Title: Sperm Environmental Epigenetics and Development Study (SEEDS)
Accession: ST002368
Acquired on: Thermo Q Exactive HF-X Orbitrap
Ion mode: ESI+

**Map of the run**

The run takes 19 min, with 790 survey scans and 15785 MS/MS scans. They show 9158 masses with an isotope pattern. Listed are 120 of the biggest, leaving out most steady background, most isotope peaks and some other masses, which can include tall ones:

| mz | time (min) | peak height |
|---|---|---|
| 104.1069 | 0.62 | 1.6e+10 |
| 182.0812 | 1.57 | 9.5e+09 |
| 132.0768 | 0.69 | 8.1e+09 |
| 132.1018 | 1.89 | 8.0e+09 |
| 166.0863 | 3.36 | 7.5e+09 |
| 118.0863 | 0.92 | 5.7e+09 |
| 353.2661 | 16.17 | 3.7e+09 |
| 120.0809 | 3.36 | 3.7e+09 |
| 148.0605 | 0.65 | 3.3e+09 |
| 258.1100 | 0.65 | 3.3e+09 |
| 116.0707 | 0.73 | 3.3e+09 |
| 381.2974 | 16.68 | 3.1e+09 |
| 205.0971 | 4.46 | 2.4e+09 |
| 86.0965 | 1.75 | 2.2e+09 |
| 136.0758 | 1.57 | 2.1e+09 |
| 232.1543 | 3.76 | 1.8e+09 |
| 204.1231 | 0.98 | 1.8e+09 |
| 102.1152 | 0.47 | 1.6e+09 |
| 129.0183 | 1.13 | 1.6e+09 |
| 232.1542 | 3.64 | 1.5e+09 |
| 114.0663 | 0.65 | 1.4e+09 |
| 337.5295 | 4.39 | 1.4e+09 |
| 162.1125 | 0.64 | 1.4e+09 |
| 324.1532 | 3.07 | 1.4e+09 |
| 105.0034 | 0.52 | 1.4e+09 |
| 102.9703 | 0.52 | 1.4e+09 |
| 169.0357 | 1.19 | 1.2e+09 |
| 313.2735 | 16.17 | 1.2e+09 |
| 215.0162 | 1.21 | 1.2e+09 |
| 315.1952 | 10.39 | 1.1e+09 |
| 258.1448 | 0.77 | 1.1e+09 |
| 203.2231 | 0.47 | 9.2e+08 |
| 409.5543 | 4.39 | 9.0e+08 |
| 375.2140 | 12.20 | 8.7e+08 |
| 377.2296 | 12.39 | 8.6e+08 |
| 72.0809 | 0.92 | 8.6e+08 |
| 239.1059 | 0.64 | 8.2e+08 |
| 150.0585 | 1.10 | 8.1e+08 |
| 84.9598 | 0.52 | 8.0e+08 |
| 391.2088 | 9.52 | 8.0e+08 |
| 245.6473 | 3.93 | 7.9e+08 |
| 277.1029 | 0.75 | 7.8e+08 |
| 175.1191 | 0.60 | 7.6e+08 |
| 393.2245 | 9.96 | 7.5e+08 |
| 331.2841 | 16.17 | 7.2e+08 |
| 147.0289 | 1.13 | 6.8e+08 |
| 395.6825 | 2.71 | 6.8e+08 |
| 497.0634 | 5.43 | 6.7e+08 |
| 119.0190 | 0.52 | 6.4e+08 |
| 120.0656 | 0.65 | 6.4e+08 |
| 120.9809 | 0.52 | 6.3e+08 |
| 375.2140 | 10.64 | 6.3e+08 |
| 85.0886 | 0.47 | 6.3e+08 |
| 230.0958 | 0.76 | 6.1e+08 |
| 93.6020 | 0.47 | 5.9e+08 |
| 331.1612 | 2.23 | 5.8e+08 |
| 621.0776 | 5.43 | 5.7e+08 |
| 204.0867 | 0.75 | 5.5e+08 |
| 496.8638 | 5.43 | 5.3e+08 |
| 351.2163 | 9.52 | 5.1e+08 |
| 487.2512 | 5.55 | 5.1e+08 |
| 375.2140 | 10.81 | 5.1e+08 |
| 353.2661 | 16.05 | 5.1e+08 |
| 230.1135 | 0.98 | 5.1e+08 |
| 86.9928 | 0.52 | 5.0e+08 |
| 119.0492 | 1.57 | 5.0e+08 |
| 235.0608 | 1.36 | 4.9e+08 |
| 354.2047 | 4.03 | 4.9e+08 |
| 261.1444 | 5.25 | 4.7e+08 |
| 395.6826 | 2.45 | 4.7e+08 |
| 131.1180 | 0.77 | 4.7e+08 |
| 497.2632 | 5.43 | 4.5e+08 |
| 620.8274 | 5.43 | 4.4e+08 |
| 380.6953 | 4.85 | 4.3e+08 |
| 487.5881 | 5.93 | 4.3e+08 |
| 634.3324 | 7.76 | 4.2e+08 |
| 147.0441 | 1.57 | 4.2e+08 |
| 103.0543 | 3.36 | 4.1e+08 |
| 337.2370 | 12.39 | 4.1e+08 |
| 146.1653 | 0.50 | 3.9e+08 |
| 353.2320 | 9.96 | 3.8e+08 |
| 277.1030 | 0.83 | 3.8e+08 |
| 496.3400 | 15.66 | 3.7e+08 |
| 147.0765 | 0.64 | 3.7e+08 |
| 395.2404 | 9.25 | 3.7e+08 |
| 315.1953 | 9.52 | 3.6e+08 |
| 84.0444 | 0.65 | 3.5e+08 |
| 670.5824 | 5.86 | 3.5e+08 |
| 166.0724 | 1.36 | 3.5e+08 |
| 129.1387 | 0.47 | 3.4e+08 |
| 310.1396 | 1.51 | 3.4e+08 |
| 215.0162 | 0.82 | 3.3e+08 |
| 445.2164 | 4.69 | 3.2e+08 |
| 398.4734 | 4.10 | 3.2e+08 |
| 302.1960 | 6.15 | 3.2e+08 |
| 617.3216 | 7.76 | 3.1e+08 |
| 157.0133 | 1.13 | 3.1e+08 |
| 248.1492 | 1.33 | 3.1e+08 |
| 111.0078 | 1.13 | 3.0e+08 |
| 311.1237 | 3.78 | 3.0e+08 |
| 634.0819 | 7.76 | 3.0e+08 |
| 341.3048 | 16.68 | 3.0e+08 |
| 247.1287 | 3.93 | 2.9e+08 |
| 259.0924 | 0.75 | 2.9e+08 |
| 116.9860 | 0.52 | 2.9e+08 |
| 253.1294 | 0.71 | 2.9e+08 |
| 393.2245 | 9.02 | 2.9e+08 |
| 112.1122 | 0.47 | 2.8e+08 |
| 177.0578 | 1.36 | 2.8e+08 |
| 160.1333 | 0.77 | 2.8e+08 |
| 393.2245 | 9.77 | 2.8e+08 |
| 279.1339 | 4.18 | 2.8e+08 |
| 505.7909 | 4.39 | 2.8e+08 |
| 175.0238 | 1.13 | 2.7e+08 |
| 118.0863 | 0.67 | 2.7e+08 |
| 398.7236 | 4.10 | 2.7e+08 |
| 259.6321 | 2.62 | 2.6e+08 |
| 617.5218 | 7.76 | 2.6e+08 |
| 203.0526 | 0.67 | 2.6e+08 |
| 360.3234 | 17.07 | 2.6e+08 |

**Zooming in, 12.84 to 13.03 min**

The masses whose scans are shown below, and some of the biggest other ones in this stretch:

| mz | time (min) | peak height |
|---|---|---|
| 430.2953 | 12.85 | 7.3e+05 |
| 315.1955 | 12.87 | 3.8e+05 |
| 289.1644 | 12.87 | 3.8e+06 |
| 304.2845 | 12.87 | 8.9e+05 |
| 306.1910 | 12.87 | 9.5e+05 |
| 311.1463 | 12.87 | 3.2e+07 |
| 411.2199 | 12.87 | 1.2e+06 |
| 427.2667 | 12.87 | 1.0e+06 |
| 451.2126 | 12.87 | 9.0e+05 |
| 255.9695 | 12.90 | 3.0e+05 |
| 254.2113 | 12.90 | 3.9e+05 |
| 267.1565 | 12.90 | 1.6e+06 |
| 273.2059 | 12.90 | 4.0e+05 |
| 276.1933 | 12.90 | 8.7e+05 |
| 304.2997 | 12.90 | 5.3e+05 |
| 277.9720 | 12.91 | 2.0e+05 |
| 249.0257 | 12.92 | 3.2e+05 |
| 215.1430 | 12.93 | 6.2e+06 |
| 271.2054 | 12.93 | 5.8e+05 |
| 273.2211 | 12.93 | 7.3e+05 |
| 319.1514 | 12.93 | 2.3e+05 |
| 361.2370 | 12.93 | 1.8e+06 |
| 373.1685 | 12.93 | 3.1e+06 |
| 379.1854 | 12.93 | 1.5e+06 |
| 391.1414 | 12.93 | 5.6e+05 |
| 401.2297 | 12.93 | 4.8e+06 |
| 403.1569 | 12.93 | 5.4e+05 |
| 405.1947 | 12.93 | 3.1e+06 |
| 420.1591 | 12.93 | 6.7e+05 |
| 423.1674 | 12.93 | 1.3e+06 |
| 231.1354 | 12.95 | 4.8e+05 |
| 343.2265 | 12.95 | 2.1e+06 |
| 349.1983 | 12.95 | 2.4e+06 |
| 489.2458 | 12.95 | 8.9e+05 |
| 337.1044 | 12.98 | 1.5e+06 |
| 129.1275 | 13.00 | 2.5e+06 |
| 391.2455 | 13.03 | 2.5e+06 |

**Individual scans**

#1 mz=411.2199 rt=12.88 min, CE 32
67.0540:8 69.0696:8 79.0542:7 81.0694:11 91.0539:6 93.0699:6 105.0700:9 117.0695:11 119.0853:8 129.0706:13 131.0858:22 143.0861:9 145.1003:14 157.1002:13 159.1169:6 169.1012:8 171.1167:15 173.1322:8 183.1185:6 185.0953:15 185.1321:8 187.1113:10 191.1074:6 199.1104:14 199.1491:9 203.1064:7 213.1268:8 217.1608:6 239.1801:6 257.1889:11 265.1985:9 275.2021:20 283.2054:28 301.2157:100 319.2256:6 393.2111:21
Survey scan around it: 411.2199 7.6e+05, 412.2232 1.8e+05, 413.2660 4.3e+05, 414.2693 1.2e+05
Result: By mass alone: 171.1167 C13H15+, 143.0861 C11H11+, 131.0858 C10H11+, 117.0695 C9H9+, 81.0694 C6H9+. No formula scored well. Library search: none.

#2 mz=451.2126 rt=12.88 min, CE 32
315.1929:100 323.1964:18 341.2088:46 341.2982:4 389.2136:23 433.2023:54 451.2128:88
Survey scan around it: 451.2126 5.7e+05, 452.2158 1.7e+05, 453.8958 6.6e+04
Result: Neutral losses: H2O to 433.2023. No formula scored well. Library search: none.

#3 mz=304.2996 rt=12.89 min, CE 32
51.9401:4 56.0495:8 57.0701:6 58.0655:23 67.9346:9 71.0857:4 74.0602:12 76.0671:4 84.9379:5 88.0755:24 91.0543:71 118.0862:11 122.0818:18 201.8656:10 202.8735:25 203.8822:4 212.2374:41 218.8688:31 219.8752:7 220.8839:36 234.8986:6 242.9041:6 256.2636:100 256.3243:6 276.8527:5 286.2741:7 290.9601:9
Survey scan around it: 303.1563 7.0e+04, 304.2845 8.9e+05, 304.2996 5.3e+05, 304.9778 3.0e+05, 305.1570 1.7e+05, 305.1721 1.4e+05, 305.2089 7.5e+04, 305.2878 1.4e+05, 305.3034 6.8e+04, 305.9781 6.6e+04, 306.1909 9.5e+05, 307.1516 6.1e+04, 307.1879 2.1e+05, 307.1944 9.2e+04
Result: By mass alone: 91.0543 C7H7+, 88.0755 C4H10NO+, 74.0602 C3H8NO+, 58.0655 C3H8N+, 56.0495 C3H6N+. Possible markers: 91.0543 (benzyl or tropylium). No formula scored well. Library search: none. The spectrum may be mixed.

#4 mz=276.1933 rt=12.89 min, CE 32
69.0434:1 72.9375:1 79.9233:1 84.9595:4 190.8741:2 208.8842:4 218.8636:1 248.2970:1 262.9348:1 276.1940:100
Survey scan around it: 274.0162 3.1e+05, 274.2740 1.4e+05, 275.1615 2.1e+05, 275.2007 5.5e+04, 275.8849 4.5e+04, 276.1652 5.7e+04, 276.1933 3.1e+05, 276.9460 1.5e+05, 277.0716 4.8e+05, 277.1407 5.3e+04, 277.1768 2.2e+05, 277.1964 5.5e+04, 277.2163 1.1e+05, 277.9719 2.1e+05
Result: Reads as inorganic or metal-containing ion.

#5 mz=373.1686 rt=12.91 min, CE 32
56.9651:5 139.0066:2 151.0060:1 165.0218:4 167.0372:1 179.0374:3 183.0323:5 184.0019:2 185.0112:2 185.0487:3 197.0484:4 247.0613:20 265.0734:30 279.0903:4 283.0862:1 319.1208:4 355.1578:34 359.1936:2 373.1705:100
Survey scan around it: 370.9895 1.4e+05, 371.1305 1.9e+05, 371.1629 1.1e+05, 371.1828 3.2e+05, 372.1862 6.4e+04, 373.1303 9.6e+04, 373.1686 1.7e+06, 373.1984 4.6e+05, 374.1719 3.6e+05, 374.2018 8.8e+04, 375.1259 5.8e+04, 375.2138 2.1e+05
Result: Reads as calcium adduct ion (CaC17H32NO3Cl+).

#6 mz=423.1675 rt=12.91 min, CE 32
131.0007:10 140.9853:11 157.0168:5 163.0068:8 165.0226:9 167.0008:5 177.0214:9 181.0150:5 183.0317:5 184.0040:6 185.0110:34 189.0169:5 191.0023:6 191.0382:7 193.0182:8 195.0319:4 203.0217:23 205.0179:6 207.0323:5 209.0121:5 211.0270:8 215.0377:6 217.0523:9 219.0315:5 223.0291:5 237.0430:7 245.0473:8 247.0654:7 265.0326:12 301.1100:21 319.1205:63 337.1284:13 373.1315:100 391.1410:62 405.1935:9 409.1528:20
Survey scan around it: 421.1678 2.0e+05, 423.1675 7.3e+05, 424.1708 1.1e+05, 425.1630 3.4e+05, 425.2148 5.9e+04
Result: Reads as metal adduct ion.

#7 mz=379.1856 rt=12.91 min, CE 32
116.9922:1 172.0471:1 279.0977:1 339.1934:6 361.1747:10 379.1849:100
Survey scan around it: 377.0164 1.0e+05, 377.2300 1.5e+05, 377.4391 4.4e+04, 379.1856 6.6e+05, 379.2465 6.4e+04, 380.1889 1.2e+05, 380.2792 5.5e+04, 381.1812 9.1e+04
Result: Neutral losses: H2O to 361.1747. Formula candidates: C15H33NaO7P+, score 0.58. If right, neutral C15H33O7P, [M+Na]+. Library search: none.

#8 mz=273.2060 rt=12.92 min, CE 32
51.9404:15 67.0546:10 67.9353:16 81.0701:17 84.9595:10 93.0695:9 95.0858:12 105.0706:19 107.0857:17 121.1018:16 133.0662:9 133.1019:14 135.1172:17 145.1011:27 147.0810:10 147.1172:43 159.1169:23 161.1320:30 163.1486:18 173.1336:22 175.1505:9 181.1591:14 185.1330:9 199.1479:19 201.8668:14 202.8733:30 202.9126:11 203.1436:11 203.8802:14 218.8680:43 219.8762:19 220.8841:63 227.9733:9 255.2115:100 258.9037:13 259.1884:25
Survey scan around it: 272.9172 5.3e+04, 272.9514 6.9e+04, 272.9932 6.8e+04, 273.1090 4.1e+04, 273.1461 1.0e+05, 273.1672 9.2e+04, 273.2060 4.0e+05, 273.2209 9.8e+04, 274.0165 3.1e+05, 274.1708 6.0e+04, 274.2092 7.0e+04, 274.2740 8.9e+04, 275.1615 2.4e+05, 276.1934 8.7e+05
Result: Likely formula C15H28O4 ([M+H]+, ion C15H29O4+). The spectrum may be mixed.

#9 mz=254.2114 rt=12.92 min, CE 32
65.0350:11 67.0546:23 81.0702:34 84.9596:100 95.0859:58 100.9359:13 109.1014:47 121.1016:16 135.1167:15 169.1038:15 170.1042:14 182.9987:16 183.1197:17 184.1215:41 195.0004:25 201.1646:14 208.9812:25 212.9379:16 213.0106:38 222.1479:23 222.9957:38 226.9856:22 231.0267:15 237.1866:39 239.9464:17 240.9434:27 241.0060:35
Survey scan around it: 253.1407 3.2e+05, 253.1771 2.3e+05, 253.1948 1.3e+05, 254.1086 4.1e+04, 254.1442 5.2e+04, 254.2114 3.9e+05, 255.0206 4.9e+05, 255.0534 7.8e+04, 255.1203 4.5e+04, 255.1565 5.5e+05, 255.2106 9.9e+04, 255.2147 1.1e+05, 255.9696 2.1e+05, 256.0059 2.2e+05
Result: Fragment formulas: 135.1167 C10H15+, 121.1016 C9H13+, 109.1014 C8H13+, 95.0859 C7H11+, 81.0702 C6H9+, 67.0546 C5H7+. Tentative composition C15H28NO2+.

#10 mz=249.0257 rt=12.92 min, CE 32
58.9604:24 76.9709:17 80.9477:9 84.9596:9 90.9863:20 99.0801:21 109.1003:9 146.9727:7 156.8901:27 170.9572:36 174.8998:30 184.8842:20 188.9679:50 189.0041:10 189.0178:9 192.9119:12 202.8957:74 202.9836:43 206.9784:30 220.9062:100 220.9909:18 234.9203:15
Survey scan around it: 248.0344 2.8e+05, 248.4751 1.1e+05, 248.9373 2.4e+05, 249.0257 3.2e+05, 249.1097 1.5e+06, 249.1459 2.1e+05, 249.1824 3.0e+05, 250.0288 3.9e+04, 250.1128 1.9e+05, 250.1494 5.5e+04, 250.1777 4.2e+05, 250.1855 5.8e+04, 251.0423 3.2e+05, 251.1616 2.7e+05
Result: Reads as inorganic or metal-containing ion. The spectrum may be mixed.

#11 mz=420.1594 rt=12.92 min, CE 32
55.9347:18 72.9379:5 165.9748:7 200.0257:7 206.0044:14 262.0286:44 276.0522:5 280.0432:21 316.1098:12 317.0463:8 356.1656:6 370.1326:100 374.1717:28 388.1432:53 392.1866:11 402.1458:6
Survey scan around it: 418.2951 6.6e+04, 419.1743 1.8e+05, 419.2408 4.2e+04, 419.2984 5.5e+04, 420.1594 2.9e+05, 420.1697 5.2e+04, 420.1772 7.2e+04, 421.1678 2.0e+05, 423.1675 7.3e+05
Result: Reads as iron adduct ion (FeC18H35NO4Cl+).

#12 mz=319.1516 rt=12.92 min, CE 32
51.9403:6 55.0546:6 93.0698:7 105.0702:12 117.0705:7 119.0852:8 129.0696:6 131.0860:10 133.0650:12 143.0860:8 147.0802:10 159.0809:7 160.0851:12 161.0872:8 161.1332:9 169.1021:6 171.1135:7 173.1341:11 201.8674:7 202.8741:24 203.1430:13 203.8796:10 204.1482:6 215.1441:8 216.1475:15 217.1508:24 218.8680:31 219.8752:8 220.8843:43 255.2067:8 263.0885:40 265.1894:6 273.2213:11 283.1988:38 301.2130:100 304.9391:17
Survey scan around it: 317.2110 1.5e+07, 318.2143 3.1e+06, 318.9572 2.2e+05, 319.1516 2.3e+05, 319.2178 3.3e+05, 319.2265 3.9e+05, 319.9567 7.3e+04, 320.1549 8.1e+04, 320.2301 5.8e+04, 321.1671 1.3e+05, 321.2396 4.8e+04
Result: Neutral losses: C4H8 to 263.0885. By mass alone: 161.1332 C12H17+, 143.0860 C11H11+, 131.0860 C10H11+, 119.0852 C9H11+, 105.0702 C8H9+. No formula scored well. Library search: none. The spectrum may be mixed.

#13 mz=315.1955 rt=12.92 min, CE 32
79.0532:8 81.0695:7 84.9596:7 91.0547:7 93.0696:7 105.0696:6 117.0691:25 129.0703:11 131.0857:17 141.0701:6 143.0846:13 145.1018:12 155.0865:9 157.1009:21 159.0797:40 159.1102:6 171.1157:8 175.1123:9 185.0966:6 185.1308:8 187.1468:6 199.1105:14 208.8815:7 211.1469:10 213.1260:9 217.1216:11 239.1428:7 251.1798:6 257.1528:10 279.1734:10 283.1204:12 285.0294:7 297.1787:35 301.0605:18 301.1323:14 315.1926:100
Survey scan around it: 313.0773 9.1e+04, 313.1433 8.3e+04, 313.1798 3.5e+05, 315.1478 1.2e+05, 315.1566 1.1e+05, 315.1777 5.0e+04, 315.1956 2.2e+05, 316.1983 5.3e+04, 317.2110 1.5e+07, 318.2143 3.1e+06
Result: By mass alone: 157.1009 C12H13+, 145.1018 C11H13+, 131.0857 C10H11+, 129.0703 C10H9+, 91.0547 C7H7+. Possible markers: 91.0547 (benzyl or tropylium). No formula scored well. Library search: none. The spectrum may be mixed.

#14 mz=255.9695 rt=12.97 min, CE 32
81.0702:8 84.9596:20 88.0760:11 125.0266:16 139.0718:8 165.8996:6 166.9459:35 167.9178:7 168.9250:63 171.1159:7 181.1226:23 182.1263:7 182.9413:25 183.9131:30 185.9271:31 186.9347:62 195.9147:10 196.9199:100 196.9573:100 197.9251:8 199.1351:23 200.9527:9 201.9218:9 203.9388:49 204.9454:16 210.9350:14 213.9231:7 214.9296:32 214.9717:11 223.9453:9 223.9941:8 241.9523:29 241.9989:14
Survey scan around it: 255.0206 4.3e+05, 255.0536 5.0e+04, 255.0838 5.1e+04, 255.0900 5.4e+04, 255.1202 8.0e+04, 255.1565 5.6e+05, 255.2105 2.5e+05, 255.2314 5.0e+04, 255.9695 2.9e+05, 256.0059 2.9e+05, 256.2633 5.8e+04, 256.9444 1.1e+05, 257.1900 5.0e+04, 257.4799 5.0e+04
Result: Reads as inorganic or metal-containing ion. The spectrum may be mixed.

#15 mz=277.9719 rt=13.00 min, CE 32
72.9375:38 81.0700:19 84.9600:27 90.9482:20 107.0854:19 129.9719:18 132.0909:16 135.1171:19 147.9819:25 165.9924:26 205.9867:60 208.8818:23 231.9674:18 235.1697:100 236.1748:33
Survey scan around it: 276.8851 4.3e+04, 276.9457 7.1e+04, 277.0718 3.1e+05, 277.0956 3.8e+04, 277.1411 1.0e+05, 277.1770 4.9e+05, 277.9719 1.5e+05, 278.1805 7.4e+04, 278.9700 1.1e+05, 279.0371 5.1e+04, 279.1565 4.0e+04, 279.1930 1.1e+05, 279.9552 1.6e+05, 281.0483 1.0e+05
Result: Reads as inorganic or metal-containing ion. This scan alone may not settle the call.

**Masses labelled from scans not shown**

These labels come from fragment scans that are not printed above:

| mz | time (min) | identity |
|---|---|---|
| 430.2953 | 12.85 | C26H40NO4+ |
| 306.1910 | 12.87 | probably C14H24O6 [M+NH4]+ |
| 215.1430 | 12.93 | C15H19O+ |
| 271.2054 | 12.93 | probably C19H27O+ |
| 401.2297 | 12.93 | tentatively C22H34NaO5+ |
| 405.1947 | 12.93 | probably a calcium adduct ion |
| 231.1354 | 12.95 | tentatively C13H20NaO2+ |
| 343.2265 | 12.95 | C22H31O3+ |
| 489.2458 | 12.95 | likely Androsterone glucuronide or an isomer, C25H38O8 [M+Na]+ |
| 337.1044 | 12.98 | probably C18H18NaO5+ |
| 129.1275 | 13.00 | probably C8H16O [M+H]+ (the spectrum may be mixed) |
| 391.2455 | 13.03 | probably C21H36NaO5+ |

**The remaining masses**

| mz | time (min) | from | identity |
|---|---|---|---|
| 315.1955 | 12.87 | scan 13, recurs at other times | unknown (perhaps background, or a peak's tail) |
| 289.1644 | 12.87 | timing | probably [M+H]+ of the molecule that gives 306.1910 (C14H24O6) |
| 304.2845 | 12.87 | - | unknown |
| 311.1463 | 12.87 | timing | probably [M+Na]+ of the molecule that gives 306.1910 (C14H24O6) |
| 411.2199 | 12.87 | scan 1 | unknown |
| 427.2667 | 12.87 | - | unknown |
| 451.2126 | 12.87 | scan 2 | unknown |
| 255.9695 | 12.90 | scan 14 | probably an inorganic or metal-containing ion |
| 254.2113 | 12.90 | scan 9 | tentatively C15H28NO2+ |
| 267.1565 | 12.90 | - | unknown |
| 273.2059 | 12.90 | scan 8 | probably C15H28O4 [M+H]+ (the spectrum may be mixed) |
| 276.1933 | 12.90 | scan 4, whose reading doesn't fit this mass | unknown |
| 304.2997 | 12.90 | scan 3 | unknown |
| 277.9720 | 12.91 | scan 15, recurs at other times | probably an inorganic or metal-containing ion (perhaps background, or a peak's tail) |
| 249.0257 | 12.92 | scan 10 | probably an inorganic or metal-containing ion |
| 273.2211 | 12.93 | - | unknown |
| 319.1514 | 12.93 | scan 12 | unknown |
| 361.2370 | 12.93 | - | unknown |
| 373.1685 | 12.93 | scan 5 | probably a calcium adduct ion |
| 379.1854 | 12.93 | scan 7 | unknown |
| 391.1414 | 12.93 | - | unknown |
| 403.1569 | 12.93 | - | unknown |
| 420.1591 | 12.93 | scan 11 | probably an iron adduct ion |
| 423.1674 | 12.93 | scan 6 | probably a metal adduct ion |
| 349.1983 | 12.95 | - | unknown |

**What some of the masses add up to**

- At 12.87 min, 3 masses probably come from one molecule, C14H24O6: 306.1910 [M+NH4]+, 289.1644 [M+H]+ and 311.1463 [M+Na]+.